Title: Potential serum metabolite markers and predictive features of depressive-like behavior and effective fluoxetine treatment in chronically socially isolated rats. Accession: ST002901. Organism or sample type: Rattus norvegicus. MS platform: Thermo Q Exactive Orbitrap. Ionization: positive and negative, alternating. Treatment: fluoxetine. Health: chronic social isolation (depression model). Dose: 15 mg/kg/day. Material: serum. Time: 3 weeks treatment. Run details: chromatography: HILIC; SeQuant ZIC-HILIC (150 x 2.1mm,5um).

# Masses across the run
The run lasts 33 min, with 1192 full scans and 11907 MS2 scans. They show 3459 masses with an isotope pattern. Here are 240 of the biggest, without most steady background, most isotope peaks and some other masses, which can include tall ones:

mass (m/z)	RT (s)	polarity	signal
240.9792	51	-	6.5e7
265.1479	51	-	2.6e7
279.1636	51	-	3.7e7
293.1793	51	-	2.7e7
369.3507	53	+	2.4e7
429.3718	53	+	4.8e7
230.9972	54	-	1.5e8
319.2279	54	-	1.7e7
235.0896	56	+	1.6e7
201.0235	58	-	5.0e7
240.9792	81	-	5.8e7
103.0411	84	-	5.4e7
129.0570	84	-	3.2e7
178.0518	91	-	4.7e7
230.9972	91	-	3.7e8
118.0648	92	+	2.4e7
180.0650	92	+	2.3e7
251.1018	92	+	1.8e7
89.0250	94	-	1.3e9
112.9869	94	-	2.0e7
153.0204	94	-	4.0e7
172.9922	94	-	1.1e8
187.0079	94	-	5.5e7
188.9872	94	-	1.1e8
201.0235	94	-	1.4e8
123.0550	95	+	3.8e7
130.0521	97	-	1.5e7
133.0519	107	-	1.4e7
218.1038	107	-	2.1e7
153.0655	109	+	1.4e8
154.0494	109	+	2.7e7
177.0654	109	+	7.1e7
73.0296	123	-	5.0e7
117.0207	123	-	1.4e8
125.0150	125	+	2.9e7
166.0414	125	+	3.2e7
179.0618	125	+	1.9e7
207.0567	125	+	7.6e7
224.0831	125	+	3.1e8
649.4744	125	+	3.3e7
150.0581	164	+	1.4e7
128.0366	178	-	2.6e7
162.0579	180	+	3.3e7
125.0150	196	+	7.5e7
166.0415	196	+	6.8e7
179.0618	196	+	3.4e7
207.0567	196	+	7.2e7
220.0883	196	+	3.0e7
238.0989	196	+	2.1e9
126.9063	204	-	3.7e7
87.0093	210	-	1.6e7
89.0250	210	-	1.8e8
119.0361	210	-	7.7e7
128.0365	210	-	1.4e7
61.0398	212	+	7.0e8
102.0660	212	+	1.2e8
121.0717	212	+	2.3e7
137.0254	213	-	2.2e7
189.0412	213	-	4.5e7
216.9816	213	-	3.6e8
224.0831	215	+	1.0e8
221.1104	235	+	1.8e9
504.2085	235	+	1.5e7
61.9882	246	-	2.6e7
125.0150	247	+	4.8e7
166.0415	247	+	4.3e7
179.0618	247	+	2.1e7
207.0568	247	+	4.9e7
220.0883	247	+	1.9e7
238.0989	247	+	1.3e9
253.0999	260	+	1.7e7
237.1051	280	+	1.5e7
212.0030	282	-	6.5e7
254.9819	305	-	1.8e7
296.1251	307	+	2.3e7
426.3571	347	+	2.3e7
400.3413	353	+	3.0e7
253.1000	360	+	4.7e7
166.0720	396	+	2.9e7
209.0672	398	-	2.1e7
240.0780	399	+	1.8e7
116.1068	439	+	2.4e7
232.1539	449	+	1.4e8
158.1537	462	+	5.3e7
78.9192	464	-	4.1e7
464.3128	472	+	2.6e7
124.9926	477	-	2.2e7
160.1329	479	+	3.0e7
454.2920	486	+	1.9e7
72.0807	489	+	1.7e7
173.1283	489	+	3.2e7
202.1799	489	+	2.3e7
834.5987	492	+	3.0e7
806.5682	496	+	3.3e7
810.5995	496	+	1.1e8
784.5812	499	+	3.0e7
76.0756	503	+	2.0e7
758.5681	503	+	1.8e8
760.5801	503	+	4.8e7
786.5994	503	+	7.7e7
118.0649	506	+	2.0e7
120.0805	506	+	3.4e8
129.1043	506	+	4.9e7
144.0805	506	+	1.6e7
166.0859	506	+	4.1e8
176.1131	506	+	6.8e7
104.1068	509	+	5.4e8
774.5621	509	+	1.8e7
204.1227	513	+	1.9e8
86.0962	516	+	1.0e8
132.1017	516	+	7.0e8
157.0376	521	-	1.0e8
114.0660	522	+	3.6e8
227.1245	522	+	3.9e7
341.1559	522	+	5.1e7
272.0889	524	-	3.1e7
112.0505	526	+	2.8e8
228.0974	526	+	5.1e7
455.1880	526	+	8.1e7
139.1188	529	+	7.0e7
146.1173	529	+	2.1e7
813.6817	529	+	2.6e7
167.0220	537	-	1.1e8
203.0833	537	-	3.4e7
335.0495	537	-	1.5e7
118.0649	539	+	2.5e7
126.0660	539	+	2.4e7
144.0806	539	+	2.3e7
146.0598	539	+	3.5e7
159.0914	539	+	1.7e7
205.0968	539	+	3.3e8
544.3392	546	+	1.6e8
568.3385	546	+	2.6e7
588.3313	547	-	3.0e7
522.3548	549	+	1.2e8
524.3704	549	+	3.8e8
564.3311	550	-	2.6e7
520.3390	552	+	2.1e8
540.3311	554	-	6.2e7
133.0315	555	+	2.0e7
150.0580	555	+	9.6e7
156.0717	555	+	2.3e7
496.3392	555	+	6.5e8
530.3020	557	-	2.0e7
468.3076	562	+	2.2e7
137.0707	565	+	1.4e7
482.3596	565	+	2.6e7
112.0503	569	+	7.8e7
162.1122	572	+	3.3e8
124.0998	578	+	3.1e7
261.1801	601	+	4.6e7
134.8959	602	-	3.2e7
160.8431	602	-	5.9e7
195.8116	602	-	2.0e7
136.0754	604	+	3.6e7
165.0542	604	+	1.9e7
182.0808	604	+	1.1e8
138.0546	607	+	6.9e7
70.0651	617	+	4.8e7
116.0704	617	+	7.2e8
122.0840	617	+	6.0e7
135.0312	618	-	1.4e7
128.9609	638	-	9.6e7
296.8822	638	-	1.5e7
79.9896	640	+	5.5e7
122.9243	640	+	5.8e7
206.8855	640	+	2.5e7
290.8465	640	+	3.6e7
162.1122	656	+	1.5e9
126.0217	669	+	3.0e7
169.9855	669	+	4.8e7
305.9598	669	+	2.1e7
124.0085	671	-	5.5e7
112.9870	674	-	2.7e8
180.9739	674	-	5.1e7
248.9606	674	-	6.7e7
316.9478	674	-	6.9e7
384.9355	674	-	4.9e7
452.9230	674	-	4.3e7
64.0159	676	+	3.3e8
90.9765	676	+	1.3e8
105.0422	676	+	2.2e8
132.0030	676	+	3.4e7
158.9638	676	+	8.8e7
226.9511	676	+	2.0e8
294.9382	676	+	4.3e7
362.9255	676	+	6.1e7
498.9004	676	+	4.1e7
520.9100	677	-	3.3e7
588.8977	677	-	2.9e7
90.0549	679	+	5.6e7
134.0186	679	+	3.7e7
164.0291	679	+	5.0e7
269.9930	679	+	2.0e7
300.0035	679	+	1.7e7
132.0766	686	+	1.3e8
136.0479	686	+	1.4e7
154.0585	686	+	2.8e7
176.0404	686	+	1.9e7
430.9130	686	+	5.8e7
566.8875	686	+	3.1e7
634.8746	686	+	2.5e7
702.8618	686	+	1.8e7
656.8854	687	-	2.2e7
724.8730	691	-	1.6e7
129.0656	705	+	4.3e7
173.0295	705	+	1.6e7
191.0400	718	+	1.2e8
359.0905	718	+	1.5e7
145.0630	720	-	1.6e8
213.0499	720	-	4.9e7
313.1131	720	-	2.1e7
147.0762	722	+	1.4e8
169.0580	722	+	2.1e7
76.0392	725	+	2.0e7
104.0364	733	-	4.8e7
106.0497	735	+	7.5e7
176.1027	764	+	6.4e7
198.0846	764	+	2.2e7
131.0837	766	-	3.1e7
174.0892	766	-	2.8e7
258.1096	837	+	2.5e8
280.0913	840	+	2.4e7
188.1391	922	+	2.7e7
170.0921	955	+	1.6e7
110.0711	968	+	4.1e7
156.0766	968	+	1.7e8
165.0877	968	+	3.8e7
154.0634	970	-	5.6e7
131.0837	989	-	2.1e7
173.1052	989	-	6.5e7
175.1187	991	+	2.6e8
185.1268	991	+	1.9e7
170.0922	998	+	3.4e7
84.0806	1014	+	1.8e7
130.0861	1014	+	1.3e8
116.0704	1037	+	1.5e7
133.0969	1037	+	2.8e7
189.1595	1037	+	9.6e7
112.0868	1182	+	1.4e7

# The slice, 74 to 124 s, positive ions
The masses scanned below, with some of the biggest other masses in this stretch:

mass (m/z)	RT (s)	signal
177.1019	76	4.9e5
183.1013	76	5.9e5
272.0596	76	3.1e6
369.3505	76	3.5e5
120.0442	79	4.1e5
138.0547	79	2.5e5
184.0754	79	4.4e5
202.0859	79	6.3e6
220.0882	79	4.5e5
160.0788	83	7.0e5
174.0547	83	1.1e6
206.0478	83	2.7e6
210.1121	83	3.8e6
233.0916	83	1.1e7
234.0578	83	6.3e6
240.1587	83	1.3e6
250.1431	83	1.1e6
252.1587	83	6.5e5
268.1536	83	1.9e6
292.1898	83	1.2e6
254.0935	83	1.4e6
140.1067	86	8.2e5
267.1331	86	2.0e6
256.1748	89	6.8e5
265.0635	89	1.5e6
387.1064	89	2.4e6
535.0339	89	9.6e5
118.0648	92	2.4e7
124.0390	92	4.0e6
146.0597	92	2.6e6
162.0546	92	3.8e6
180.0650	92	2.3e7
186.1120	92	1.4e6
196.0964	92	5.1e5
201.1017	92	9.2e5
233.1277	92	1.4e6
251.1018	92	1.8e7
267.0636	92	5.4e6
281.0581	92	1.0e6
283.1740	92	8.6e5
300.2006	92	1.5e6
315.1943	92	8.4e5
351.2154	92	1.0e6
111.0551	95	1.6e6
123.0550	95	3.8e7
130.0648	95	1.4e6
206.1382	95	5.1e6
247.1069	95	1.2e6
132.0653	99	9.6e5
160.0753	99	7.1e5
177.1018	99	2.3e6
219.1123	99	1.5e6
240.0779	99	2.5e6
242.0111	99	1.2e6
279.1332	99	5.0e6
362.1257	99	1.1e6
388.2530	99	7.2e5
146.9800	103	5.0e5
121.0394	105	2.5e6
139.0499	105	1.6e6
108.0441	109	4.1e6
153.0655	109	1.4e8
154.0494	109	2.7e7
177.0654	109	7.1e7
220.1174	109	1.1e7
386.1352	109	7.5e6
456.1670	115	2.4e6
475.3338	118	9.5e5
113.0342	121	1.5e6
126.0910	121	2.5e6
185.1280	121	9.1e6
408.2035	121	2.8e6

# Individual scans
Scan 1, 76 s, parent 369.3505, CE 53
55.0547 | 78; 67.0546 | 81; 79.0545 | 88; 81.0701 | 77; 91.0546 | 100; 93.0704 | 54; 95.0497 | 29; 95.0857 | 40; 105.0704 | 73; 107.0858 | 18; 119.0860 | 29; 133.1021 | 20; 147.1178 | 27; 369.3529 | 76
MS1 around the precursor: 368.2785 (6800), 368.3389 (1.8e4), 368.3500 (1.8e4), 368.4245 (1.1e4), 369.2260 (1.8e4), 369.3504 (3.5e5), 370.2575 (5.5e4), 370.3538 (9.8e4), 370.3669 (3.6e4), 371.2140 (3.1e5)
The ion is C27H45+. (p = 0.98).
Fragment ions:
- 55.0547: C4H7+
- 67.0546: C5H7+
- 79.0545: C6H7+
- 81.0701: C6H9+
- 91.0546: C7H7+
- 93.0704: C7H9+
- 95.0857: C7H11+
- 105.0704: C8H9+
- 107.0858: C8H11+
- 119.0860: C9H11+
- 133.1021: C10H13+
- 147.1178: C11H15+
- 369.3529: C27H45+ (precursor)

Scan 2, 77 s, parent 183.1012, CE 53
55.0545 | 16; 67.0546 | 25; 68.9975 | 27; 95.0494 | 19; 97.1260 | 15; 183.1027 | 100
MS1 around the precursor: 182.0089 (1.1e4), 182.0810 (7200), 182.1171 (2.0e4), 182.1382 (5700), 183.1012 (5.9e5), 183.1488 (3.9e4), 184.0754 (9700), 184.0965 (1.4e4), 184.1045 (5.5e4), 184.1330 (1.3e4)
The ion is C10H15O3+. (p = 0.99).
Candidates for C10H14O3 [M+H]+, with the chance of each:
- 0.21 4-hydroxy-6-pentylpyran-2-one, CCCCCc1cc(O)cc(=O)o1
- 0.04 2-oxabicyclo[2.2.1]hept-5-en-4-yl 2-methylpropanoate, CC(C)C(=O)OC12C=CC(C1)OC2
- 0.75 other
Fragment ions:
- 55.0545: C4H7+
- 67.0546: C5H7+
- 68.9975: C3HO2+
- 95.0494: C6H7O+ (loss of C4H8O2)
- 183.1027: C10H15O3+ (precursor)

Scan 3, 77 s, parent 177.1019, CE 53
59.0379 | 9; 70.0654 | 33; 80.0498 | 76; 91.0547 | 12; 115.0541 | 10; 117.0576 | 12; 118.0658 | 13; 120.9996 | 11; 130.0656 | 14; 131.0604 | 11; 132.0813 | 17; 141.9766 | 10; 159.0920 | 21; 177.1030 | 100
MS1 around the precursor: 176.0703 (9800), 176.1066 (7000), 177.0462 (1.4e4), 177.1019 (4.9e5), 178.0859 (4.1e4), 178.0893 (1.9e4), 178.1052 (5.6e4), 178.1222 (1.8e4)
C10H12N2O, [M+H]+: N-Formylnornicotine or an isomer (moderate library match). O=CN1CCCC1c1cccnc1. Compound class: Pyridines and derivatives.
Fragment ions:
- 70.0654: C4H8N+
- 80.0498: C5H6N+ (loss of C5H7NO)
- 91.0547: C7H7+ (loss of C3H6N2O)
- 115.0541: C9H7+ (loss of CH6N2O)
- 117.0576: C8H7N+•
- 118.0658: C8H8N+ (loss of C2H5NO)
- 130.0656: C9H8N+ (loss of CH5NO)
- 131.0604: C8H7N2+ (loss of C2H6O)
- 132.0813: C9H10N+ (loss of CH3NO)
- 159.0920: C10H11N2+ (loss of H2O)
- 177.1030: C10H13N2O+ (precursor)

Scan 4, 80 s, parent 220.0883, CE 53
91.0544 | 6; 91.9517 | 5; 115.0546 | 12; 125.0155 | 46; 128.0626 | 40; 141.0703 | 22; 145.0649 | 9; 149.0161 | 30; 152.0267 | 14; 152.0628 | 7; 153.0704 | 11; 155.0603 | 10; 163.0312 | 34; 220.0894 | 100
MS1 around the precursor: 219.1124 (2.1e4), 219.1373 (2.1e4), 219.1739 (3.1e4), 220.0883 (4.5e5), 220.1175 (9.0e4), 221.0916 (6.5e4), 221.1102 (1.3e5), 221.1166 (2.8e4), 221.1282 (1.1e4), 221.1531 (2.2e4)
The ion is C13H15ClN+. (p = 0.98). Likely class: Benzene and substituted derivatives.
Fragment ions:
- 91.0544: C7H7+
- 115.0546: C9H7+
- 125.0155: C7H6Cl+ (loss of C6H9N)
- 128.0626: C10H8+•
- 141.0703: C11H9+ (loss of C2H6ClN)
- 149.0161: C9H6Cl+ (loss of C4H9N)
- 152.0267: C8H7ClN+ (loss of C5H8)
- 163.0312: C10H8Cl+ (loss of C3H7N)
- 220.0894: C13H15ClN+ (precursor)

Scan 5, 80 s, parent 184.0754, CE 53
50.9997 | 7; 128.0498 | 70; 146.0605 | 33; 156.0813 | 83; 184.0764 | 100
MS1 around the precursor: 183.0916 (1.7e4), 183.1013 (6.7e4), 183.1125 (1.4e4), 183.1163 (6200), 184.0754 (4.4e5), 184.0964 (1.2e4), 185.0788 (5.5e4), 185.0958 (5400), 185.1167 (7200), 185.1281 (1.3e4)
The ion is C12H10NO+. (p = 1.00).
Fragment ions:
- 128.0498: C9H6N+ (loss of C3H4O)
- 146.0605: C9H8NO+ (loss of C3H2)
- 156.0813: C11H10N+ (loss of CO)
- 184.0764: C12H10NO+ (precursor)

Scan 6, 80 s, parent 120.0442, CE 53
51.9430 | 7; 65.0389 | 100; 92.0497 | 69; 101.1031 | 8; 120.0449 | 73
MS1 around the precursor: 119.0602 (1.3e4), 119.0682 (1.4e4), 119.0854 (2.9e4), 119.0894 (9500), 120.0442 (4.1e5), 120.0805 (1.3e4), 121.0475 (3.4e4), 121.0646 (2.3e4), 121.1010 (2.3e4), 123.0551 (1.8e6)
Likely formula C7H5NO ([M+H]+, ion C7H6NO+). (p = 0.98).
Candidates for C7H5NO [M+H]+, with the chance of each:
- 0.48 2-Hydroxybenzonitrile, N#Cc1ccccc1O
- 0.14 Benzoxazole, c1ccc2ocnc2c1
- 0.04 Anthranil, c1ccc2nocc2c1
- 0.34 other
Fragment ions:
- 65.0389: C5H5+ (loss of C2HNO)
- 92.0497: C6H6N+ (loss of CO)
- 120.0449: C7H6NO+ (precursor)

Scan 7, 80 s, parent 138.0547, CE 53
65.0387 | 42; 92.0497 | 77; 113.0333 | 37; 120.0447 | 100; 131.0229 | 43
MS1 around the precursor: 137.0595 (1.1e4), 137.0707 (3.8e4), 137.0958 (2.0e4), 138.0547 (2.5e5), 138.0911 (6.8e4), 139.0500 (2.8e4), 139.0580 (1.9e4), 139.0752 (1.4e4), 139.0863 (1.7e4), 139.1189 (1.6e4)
The ion is C7H8NO2+. (p = 1.00).
Fragment ions:
- 65.0387: C5H5+ (loss of C2H3NO2)
- 92.0497: C6H6N+ (loss of CH2O2)
- 120.0447: C7H6NO+ (loss of H2O)

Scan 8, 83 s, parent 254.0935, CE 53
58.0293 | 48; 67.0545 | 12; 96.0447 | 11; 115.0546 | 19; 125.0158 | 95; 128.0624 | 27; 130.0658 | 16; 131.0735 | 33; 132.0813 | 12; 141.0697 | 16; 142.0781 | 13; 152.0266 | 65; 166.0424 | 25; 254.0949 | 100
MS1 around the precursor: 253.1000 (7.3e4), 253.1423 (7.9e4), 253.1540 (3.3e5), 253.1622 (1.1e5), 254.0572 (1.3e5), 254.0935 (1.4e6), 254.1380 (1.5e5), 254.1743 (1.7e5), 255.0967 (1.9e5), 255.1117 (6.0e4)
Likely formula C13H16ClNO2 ([M+H]+, ion C13H17ClNO2+). (p = 0.93).
Candidates for C13H16ClNO2 [M+H]+, with the chance of each:
- 0.12 Cyclohexanone, 2-(2-chlorophenyl)-6-hydroxy-2-(methylamino), CNC1(c2ccccc2Cl)CCCC(O)C1=O
- 0.88 other
Fragment ions:
- 58.0293: C2H4NO+
- 67.0545: C5H7+
- 96.0447: C5H6NO+
- 115.0546: C9H7+
- 125.0158: C7H6Cl+
- 128.0624: C10H8+•
- 130.0658: C9H8N+
- 131.0735: C9H9N+•
- 132.0813: C9H10N+
- 141.0697: C11H9+
- 142.0781: C11H10+•
- 152.0266: C8H7ClN+
- 166.0424: C9H9ClN+ (loss of C4H8O2)
- 254.0949: C13H17ClNO2+ (precursor)

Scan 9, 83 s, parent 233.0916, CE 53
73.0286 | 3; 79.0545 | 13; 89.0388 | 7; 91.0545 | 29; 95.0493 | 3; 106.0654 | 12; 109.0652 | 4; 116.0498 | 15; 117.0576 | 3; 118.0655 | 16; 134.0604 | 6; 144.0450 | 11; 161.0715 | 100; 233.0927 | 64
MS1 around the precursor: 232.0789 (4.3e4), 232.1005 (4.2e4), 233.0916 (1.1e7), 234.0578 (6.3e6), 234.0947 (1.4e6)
Likely formula C12H12N2O3 ([M+H]+, ion C12H13N2O3+). (p = 1.00). Likely class: Diazanaphthalenes.
Candidates for C12H12N2O3 [M+H]+, with the chance of each:
- 0.44 3-(8-methyl-4-oxoquinazolin-3-yl)propanoic acid, Cc1cccc2c(=O)n(CCC(=O)O)cnc12
- 0.06 3-(6-methyl-4-oxoquinazolin-3-yl)propanoic acid, Cc1ccc2ncn(CCC(=O)O)c(=O)c2c1
- 0.04 3-(5-methyl-4-oxoquinazolin-3-yl)propanoic acid, Cc1cccc2ncn(CCC(=O)O)c(=O)c12
- 0.46 other
Fragment ions:
- 79.0545: C6H7+
- 89.0388: C7H5+
- 91.0545: C7H7+
- 106.0654: C7H8N+
- 116.0498: C8H6N+
- 118.0655: C8H8N+
- 134.0604: C8H8NO+ (loss of C4H5NO2)
- 144.0450: C9H6NO+ (loss of C3H7NO2)
- 161.0715: C9H9N2O+ (loss of C3H4O2)
- 233.0927: C12H13N2O3+ (precursor)

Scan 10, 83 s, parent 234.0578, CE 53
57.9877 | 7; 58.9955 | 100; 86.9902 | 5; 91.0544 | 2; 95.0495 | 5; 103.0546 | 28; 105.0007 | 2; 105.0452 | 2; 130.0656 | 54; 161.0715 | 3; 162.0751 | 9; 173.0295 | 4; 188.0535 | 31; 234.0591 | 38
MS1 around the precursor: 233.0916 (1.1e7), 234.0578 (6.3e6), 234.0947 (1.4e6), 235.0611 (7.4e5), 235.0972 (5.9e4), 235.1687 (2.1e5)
Likely formula C12H11NO2S ([M+H]+, ion C12H12NO2S+). (p = 0.97).
Candidates for C12H11NO2S [M+H]+, with the chance of each:
- 0.11 O=C(O)C1CSC(C=Cc2ccccc2)=N1 (in silico)
- 0.89 other
Fragment ions:
- 58.9955: C2H3S+
- 86.9902: C3H3OS+
- 95.0495: C6H7O+
- 103.0546: C8H7+
- 130.0656: C9H8N+
- 188.0535: C11H10NS+ (loss of CH2O2)
- 234.0591: C12H12NO2S+ (precursor)

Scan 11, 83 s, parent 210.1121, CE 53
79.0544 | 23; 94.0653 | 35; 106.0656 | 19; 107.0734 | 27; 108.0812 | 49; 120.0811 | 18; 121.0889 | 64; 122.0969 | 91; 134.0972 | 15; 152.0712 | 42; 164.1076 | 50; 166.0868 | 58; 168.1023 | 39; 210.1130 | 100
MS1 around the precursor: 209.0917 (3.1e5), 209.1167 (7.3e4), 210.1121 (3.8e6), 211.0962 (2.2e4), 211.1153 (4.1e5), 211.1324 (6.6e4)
Likely formula C11H15NO3 ([M+H]+, ion C11H16NO3+). (p = 0.76). Likely class: Carboxylic acids and derivatives.
Fragment ions:
- 79.0544: C6H7+
- 94.0653: C6H8N+
- 106.0656: C7H8N+
- 107.0734: C7H9N+•
- 108.0812: C7H10N+
- 120.0811: C8H10N+ (loss of C3H6O3)
- 121.0889: C8H11N+•
- 122.0969: C8H12N+ (loss of C3H4O3)
- 134.0972: C9H12N+ (loss of C2H4O3)
- 152.0712: C8H10NO2+ (loss of C3H6O)
- 164.1076: C10H14NO+ (loss of CH2O2)
- 166.0868: C9H12NO2+ (loss of C2H4O)
- 168.1023: C9H14NO2+ (loss of C2H2O)
- 210.1130: C11H16NO3+ (precursor)

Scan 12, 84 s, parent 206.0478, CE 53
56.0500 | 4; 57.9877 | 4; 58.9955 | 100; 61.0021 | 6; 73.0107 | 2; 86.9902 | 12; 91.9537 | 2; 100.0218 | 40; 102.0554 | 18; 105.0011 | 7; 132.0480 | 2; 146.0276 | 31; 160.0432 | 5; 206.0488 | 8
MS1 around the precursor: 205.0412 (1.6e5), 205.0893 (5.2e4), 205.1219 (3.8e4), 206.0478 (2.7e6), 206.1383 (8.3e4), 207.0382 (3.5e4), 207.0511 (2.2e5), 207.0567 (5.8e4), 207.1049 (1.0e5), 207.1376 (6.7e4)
Likely formula C7H11NO4S ([M+H]+, ion C7H12NO4S+). (p = 0.99). Likely class: Carboxylic acids and derivatives.
Candidates for C7H11NO4S [M+H]+, with the chance of each:
- 0.13 COC(=O)C1(C)NC(C(=O)O)CS1 (in silico)
- 0.05 COC(=O)C1CSC(CC(=O)O)N1
- 0.82 other
Fragment ions:
- 58.9955: C2H3S+
- 86.9902: C3H3OS+
- 100.0218: C4H6NS+
- 102.0554: C4H8NO2+
- 105.0011: C3H5O2S+
- 146.0276: C5H8NO2S+ (loss of C2H4O2)
- 160.0432: C6H10NO2S+ (loss of CH2O2)
- 206.0488: C7H12NO4S+ (precursor)

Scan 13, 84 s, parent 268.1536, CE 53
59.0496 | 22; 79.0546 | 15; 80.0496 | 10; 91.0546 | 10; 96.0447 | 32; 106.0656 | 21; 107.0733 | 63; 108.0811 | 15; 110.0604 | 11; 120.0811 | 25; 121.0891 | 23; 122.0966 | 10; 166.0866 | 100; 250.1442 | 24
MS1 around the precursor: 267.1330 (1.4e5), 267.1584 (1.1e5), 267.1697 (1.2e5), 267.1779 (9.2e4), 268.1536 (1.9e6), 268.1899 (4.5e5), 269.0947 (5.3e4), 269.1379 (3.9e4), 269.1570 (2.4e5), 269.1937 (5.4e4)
Tentative composition C14H22NO4+. Another ion of the same compound would help confirm this. (p = 0.88).
Fragment ions:
- 59.0496: C3H7O+
- 79.0546: C6H7+
- 80.0496: C5H6N+
- 91.0546: C7H7+
- 96.0447: C5H6NO+
- 106.0656: C7H8N+
- 107.0733: C7H9N+•
- 108.0811: C7H10N+
- 110.0604: C6H8NO+
- 120.0811: C8H10N+
- 121.0891: C8H11N+•
- 122.0966: C8H12N+
- 166.0866: C9H12NO2+
- 250.1442: C14H20NO3+ (loss of H2O)

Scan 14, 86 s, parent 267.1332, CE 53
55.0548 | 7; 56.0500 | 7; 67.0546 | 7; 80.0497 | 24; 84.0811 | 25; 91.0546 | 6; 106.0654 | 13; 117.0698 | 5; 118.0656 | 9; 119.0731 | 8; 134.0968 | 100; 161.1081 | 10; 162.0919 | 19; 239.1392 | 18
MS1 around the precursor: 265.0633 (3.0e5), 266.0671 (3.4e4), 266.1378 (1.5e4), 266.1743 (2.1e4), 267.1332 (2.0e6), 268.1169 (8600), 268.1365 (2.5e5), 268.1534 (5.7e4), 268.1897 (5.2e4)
Likely formula C13H18N2O4 ([M+H]+, ion C13H19N2O4+). (p = 0.90). Likely class: Carboxylic acids and derivatives.
Candidates for C13H18N2O4 [M+H]+, with the chance of each:
- 0.22 CC(=O)NC(CCCCn1cccc1C=O)C(=O)O (in silico)
- 0.78 other
Fragment ions:
- 55.0548: C4H7+
- 56.0500: C3H6N+
- 67.0546: C5H7+
- 80.0497: C5H6N+
- 84.0811: C5H10N+
- 91.0546: C7H7+
- 106.0654: C7H8N+
- 117.0698: C9H9+
- 118.0656: C8H8N+
- 134.0968: C9H12N+
- 161.1081: C10H13N2+
- 162.0919: C10H12NO+
- 239.1392: C12H19N2O3+ (loss of CO)

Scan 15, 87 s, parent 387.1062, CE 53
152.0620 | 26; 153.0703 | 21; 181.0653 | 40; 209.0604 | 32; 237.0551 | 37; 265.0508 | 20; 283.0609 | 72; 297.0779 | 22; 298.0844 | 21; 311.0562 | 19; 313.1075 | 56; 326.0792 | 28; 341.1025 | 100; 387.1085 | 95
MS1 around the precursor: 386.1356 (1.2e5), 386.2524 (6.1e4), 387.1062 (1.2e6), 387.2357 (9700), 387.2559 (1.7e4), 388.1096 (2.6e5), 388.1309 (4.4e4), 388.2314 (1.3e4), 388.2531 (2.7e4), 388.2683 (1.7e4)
Likely formula C20H18O8 ([M+H]+, ion C20H19O8+). (p = 0.90).
Fragment ions:
- 152.0620: C12H8+•
- 153.0703: C12H9+
- 181.0653: C13H9O+
- 209.0604: C14H9O2+
- 237.0551: C15H9O3+
- 265.0508: C16H9O4+
- 283.0609: C16H11O5+
- 298.0844: C17H14O5+•
- 311.0562: C17H11O6+ (loss of C3H8O2)
- 313.1075: C18H17O5+ (loss of C2H2O3)
- 326.0792: C18H14O6+•
- 341.1025: C19H17O6+ (loss of CH2O2)
- 387.1085: C20H19O8+ (precursor)

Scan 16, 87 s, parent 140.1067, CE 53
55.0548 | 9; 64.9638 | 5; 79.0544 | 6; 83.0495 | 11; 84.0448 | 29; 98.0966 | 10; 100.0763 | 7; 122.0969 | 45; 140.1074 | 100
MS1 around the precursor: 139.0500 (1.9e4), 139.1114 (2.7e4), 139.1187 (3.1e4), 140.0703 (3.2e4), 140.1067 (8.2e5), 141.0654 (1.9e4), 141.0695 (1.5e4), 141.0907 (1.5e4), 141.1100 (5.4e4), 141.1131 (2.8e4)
Likely formula C8H13NO ([M+H]+, ion C8H14NO+). (p = 0.96).
Candidates for C8H13NO [M+H]+, with the chance of each:
- 0.23 5-imino-3,3-dimethylcyclohexan-1-one, CC1(C)CC(=N)CC(=O)C1
- 0.06 CC1=NC(C)(C)CC(=O)C1 (in silico)
- 0.03 4,4-dimethyl-3,5-dihydro-1H-azepin-2-one, CC1(C)CC=CNC(=O)C1
- 0.68 other
Fragment ions:
- 55.0548: C4H7+ (loss of C4H7NO)
- 79.0544: C6H7+ (loss of C2H7NO)
- 83.0495: C5H7O+ (loss of C3H7N)
- 84.0448: C4H6NO+ (loss of C4H8)
- 98.0966: C6H12N+ (loss of C2H2O)
- 100.0763: C5H10NO+ (loss of C3H4)
- 122.0969: C8H12N+ (loss of H2O)
- 140.1074: C8H14NO+ (precursor)

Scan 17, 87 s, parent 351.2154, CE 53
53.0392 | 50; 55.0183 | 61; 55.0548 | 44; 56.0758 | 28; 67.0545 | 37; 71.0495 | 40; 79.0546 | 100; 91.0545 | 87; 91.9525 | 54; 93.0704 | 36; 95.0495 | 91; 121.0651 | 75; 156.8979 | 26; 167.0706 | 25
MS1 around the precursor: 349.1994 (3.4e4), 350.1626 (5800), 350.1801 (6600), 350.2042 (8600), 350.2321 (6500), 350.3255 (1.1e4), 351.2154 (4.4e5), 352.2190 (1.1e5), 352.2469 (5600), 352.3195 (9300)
Likely formula C20H30O5 ([M+H]+, ion C20H31O5+). (p = 0.89).
Fragment ions:
- 53.0392: C4H5+
- 55.0183: C3H3O+
- 55.0548: C4H7+
- 67.0545: C5H7+
- 71.0495: C4H7O+
- 79.0546: C6H7+
- 91.0545: C7H7+
- 93.0704: C7H9+
- 95.0495: C6H7O+
- 121.0651: C8H9O+
- 167.0706: C9H11O3+

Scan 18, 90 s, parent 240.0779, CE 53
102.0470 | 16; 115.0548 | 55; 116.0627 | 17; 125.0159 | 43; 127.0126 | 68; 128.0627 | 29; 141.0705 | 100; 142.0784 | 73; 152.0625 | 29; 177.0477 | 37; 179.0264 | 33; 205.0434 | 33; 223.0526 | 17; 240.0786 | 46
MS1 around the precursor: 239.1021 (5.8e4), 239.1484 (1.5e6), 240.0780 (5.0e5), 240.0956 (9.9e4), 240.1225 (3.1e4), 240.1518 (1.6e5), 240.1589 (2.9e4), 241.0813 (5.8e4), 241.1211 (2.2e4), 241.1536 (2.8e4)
The ion is C12H15ClNO2+. (p = 0.99).
Fragment ions:
- 102.0470: C8H6+•
- 115.0548: C9H7+
- 116.0627: C9H8+•
- 125.0159: C7H6Cl+
- 128.0627: C10H8+•
- 141.0705: C11H9+
- 142.0784: C11H10+•
- 152.0625: C12H8+•
- 177.0477: C11H10Cl+ (loss of CH5NO2)
- 179.0264: C10H8ClO+ (loss of C2H7NO)
- 223.0526: C12H12ClO2+ (loss of NH3)
- 240.0786: C12H15ClNO2+ (precursor)

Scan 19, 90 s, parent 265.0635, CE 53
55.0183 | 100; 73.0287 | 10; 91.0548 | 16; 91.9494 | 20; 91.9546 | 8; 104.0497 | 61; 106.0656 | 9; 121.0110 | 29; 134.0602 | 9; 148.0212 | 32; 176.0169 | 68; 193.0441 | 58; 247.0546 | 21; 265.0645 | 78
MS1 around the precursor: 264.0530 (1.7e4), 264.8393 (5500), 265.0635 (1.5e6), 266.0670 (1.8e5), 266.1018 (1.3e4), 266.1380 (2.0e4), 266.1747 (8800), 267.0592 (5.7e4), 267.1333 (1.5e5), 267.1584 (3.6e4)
Likely formula C12H12N2O3S ([M+H]+, ion C12H13N2O3S+). (p = 0.93). Likely class: Diazanaphthalenes.
Fragment ions:
- 55.0183: C3H3O+
- 73.0287: C3H5O2+
- 91.0548: C7H7+
- 104.0497: C7H6N+
- 106.0656: C7H8N+
- 121.0110: C7H5S+
- 134.0602: C8H8NO+
- 148.0212: C8H6NS+
- 176.0169: C9H6NOS+ (loss of C3H7NO2)
- 193.0441: C9H9N2OS+ (loss of C3H4O2)
- 247.0546: C12H11N2O2S+ (loss of H2O)
- 265.0645: C12H13N2O3S+ (precursor)

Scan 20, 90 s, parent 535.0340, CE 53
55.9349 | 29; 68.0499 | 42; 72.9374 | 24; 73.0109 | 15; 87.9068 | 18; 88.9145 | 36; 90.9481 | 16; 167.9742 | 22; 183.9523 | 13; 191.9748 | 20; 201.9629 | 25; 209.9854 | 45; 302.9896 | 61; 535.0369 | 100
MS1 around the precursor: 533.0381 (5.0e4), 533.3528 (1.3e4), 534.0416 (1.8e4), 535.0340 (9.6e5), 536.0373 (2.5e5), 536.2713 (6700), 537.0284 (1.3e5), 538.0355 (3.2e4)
Reads as inorganic or metal-containing ion. (p = 0.80)

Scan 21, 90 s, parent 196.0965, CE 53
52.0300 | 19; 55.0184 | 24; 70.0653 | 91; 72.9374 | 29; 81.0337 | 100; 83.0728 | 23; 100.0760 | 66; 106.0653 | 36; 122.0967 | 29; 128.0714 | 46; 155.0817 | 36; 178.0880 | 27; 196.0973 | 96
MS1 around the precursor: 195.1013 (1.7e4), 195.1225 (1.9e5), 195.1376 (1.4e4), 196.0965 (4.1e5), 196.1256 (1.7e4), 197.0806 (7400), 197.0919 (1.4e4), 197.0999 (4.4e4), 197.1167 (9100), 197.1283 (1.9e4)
Likely formula C10H13NO3 ([M+H]+, ion C10H14NO3+). (p = 0.83).
Fragment ions:
- 55.0184: C3H3O+
- 70.0653: C4H8N+
- 81.0337: C5H5O+
- 100.0760: C5H10NO+ (loss of C5H4O2)
- 106.0653: C7H8N+ (loss of C3H6O3)
- 122.0967: C8H12N+ (loss of C2H2O3)
- 128.0714: C6H10NO2+ (loss of C4H4O)
- 196.0973: C10H14NO3+ (precursor)

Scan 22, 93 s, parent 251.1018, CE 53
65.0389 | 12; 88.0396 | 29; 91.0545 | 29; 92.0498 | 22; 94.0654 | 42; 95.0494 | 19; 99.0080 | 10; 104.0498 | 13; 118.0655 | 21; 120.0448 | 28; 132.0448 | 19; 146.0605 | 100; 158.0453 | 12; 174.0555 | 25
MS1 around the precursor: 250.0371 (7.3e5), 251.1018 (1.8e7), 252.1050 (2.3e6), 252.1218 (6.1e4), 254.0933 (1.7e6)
Level 3: C12H14N2O4 | [M+H]+ | CC(=O)NC(CC(=O)c1ccccc1N)C(=O)O or isomer.
Fragment ions:
- 88.0396: C3H6NO2+
- 91.0545: C7H7+
- 94.0654: C6H8N+
- 95.0494: C6H7O+
- 99.0080: C4H3O3+
- 104.0498: C7H6N+
- 120.0448: C7H6NO+
- 132.0448: C8H6NO+
- 146.0605: C9H8NO+
- 158.0453: C6H8NO4+ (loss of C6H7N)
- 174.0555: C10H8NO2+ (loss of C2H7NO2)

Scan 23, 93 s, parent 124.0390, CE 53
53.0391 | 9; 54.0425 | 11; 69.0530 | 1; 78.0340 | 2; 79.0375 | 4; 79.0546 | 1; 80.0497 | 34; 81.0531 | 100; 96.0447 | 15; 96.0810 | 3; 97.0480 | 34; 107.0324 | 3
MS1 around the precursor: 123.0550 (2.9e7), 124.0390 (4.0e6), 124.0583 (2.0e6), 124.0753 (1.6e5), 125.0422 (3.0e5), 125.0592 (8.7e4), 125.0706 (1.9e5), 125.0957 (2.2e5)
The ion is C6H6NO2+.

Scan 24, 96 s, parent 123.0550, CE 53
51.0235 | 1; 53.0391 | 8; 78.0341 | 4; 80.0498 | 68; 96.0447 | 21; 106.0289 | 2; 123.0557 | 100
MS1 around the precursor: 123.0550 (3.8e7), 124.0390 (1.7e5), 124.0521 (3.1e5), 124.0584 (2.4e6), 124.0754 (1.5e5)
Putatively Nicotinamide (C6H6N2O, [M+H]+): NC(=O)c1cccnc1. Class: Organoheterocyclic compounds > Pyridines and derivatives.
Fragment ions:
- 53.0391: C4H5+ (loss of C2H2N2O)
- 78.0341: C5H4N+ (loss of CH3NO)
- 80.0498: C5H6N+ (loss of HNCO)
- 96.0447: C5H6NO+ (loss of HCN)
- 106.0289: C6H4NO+ (loss of NH3)
- 123.0557: C6H7N2O+ (precursor)

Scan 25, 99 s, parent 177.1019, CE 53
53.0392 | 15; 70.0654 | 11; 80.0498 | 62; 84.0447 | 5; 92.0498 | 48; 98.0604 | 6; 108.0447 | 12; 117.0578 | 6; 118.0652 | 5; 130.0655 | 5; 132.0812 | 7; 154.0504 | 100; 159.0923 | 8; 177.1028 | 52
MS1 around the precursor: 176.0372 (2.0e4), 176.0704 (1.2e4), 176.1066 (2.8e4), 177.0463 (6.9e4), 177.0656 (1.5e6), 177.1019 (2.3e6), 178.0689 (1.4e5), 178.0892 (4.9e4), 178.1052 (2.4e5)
Tentative composition C10H13N2O+. (p = 0.53).
Fragment ions:
- 53.0392: C4H5+
- 70.0654: C4H8N+
- 80.0498: C5H6N+ (loss of C5H7NO)
- 84.0447: C4H6NO+ (loss of C6H7N)
- 92.0498: C6H6N+ (loss of C4H7NO)
- 98.0604: C5H8NO+ (loss of C5H5N)
- 108.0447: C6H6NO+ (loss of C4H7N)
- 118.0652: C8H8N+ (loss of C2H5NO)
- 130.0655: C9H8N+ (loss of CH5NO)
- 132.0812: C9H10N+ (loss of CH3NO)
- 159.0923: C10H11N2+ (loss of H2O)
- 177.1028: C10H13N2O+ (precursor)

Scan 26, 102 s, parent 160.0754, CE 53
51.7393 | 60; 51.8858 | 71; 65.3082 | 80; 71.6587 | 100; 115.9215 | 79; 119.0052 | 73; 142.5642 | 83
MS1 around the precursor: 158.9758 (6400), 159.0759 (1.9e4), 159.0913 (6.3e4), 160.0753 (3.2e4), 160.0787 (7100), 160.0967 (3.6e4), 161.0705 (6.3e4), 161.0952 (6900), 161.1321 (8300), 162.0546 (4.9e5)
Tentative composition C10H10NO+. This scan alone may not settle the call. Much of the strong signal is not assigned to this ion. The spectrum may be mixed.

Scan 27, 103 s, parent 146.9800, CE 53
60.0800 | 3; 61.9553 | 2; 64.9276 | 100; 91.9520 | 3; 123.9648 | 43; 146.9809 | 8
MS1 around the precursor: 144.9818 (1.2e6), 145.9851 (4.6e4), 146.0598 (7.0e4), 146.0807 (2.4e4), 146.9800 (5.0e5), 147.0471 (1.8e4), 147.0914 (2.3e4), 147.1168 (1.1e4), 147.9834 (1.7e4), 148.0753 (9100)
Reads as inorganic or metal-containing ion. (p = 0.65)

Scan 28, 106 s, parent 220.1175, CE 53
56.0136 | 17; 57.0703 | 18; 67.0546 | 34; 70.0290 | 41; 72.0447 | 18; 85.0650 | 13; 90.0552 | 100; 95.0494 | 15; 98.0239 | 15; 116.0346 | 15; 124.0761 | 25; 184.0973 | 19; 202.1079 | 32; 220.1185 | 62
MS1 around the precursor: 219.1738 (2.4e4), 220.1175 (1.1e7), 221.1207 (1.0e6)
C9H17NO5, seen as [M+H]+. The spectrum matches pantothenic acid, CC(C)(CO)C(O)C(=O)NCCC(=O)O (MSI level 2). Class: Organic oxygen compounds > Organooxygen compounds.
Fragment ions:
- 56.0136: C2H2NO+
- 57.0703: C4H9+
- 67.0546: C5H7+
- 70.0290: C3H4NO+
- 72.0447: C3H6NO+
- 85.0650: C5H9O+
- 90.0552: C3H8NO2+
- 95.0494: C6H7O+
- 98.0239: C4H4NO2+
- 116.0346: C4H6NO3+ from *C(=O)NCCC(=O)O
- 124.0761: C7H10NO+
- 184.0973: C9H14NO3+ (loss of 2 H2O)
- 202.1079: C9H16NO4+ (loss of H2O)
- 220.1185: C9H18NO5+ (precursor)

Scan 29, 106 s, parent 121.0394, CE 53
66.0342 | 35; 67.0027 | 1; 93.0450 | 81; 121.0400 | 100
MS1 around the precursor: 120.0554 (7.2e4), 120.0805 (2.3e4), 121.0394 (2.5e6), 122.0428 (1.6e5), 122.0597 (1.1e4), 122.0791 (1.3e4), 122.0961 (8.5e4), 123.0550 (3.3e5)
Likely formula C6H4N2O ([M+H]+, ion C6H5N2O+). (p = 0.80).
Fragment ions:
- 66.0342: C4H4N+ (loss of C2HNO)
- 93.0450: C5H5N2+ (loss of CO)
- 121.0400: C6H5N2O+ (precursor)

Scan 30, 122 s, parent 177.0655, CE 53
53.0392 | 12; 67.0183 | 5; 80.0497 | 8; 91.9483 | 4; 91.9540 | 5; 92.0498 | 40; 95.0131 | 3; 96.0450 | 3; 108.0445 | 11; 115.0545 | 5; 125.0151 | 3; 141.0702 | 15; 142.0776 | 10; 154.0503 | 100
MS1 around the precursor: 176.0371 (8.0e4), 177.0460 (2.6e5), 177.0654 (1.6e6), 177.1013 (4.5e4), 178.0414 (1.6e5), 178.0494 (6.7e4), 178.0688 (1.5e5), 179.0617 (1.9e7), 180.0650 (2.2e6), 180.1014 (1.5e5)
Likely formula C9H8N2O2 ([M+H]+, ion C9H9N2O2+). Much of the strong signal is not assigned to this ion.

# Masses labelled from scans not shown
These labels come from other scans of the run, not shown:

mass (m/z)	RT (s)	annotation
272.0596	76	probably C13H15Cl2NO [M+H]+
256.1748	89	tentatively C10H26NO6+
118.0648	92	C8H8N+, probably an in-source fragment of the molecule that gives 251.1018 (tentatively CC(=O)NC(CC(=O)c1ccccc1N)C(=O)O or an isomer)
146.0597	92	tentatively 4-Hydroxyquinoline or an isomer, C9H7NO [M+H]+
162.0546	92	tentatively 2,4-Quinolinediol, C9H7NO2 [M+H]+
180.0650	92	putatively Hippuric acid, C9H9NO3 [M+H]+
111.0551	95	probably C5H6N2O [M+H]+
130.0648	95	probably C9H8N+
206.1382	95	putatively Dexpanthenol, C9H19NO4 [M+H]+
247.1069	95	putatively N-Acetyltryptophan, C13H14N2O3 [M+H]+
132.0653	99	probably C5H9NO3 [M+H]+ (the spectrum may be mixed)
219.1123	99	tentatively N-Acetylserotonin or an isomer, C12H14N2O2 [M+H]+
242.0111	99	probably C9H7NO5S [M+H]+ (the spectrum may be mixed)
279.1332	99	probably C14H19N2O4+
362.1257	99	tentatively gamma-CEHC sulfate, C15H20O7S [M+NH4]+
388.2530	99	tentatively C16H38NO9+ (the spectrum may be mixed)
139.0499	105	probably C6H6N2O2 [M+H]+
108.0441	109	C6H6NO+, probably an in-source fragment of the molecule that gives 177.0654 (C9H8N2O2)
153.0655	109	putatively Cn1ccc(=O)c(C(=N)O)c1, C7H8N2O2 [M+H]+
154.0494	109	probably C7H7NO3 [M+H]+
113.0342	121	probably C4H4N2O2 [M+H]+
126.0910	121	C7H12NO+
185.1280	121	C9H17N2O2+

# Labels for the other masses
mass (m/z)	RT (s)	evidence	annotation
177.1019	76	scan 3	tentatively N-Formylnornicotine or an isomer, C10H12N2O [M+H]+
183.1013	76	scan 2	C10H15O3+
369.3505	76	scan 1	C27H45+
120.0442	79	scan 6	probably C7H5NO [M+H]+
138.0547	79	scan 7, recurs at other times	C7H8NO2+ (perhaps background, or a peak's tail)
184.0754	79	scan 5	C12H10NO+
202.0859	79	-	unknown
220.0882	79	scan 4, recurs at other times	C13H15ClN+ (perhaps background, or a peak's tail)
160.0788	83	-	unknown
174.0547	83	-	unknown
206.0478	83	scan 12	probably C7H11NO4S [M+H]+
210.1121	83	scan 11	probably C11H15NO3 [M+H]+
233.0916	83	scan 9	probably C12H12N2O3 [M+H]+
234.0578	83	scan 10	probably C12H11NO2S [M+H]+
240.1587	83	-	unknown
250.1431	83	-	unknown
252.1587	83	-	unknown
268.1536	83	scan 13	tentatively C14H22NO4+
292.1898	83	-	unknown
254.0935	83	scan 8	probably C13H16ClNO2 [M+H]+
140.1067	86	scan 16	probably C8H13NO [M+H]+
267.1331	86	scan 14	probably C13H18N2O4 [M+H]+
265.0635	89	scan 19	probably C12H12N2O3S [M+H]+
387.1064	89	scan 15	probably C20H18O8 [M+H]+
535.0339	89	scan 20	probably an inorganic or metal-containing ion
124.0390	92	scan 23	probably C6H6NO2+
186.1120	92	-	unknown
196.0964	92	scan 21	probably C10H13NO3 [M+H]+
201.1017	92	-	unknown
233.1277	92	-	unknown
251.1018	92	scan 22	tentatively CC(=O)NC(CC(=O)c1ccccc1N)C(=O)O or an isomer, C12H14N2O4 [M+H]+
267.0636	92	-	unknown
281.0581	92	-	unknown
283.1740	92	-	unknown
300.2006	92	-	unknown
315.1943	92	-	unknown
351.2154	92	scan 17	probably C20H30O5 [M+H]+
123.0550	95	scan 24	putatively Nicotinamide, C6H6N2O [M+H]+
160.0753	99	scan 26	tentatively C10H10NO+ (the spectrum may be mixed)
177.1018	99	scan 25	tentatively C10H13N2O+
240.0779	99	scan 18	C12H15ClNO2+
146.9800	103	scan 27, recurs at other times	probably an inorganic or metal-containing ion (perhaps background, or a peak's tail)
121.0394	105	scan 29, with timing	probably [M+H-H2O]+ of the molecule that gives 139.0499 (C6H6N2O2)
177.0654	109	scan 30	probably C9H8N2O2 [M+H]+ (the spectrum may be mixed)
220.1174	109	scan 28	putatively pantothenic acid, C9H17NO5 [M+H]+
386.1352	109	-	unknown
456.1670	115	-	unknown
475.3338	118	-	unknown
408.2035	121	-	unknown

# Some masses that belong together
- At 92 s, 2 masses probably come from one molecule, tentatively CC(=O)NC(CC(=O)c1ccccc1N)C(=O)O or an isomer (C12H14N2O4): 251.1018 [M+H]+ and 118.0648 fragment.
- At 105 s, 2 masses probably come from one molecule, C6H6N2O2: 139.0499 [M+H]+ and 121.0394 [M+H-H2O]+.
- At 109 s, 2 masses probably come from one molecule, C9H8N2O2: 177.0654 [M+H]+ and 108.0441 fragment.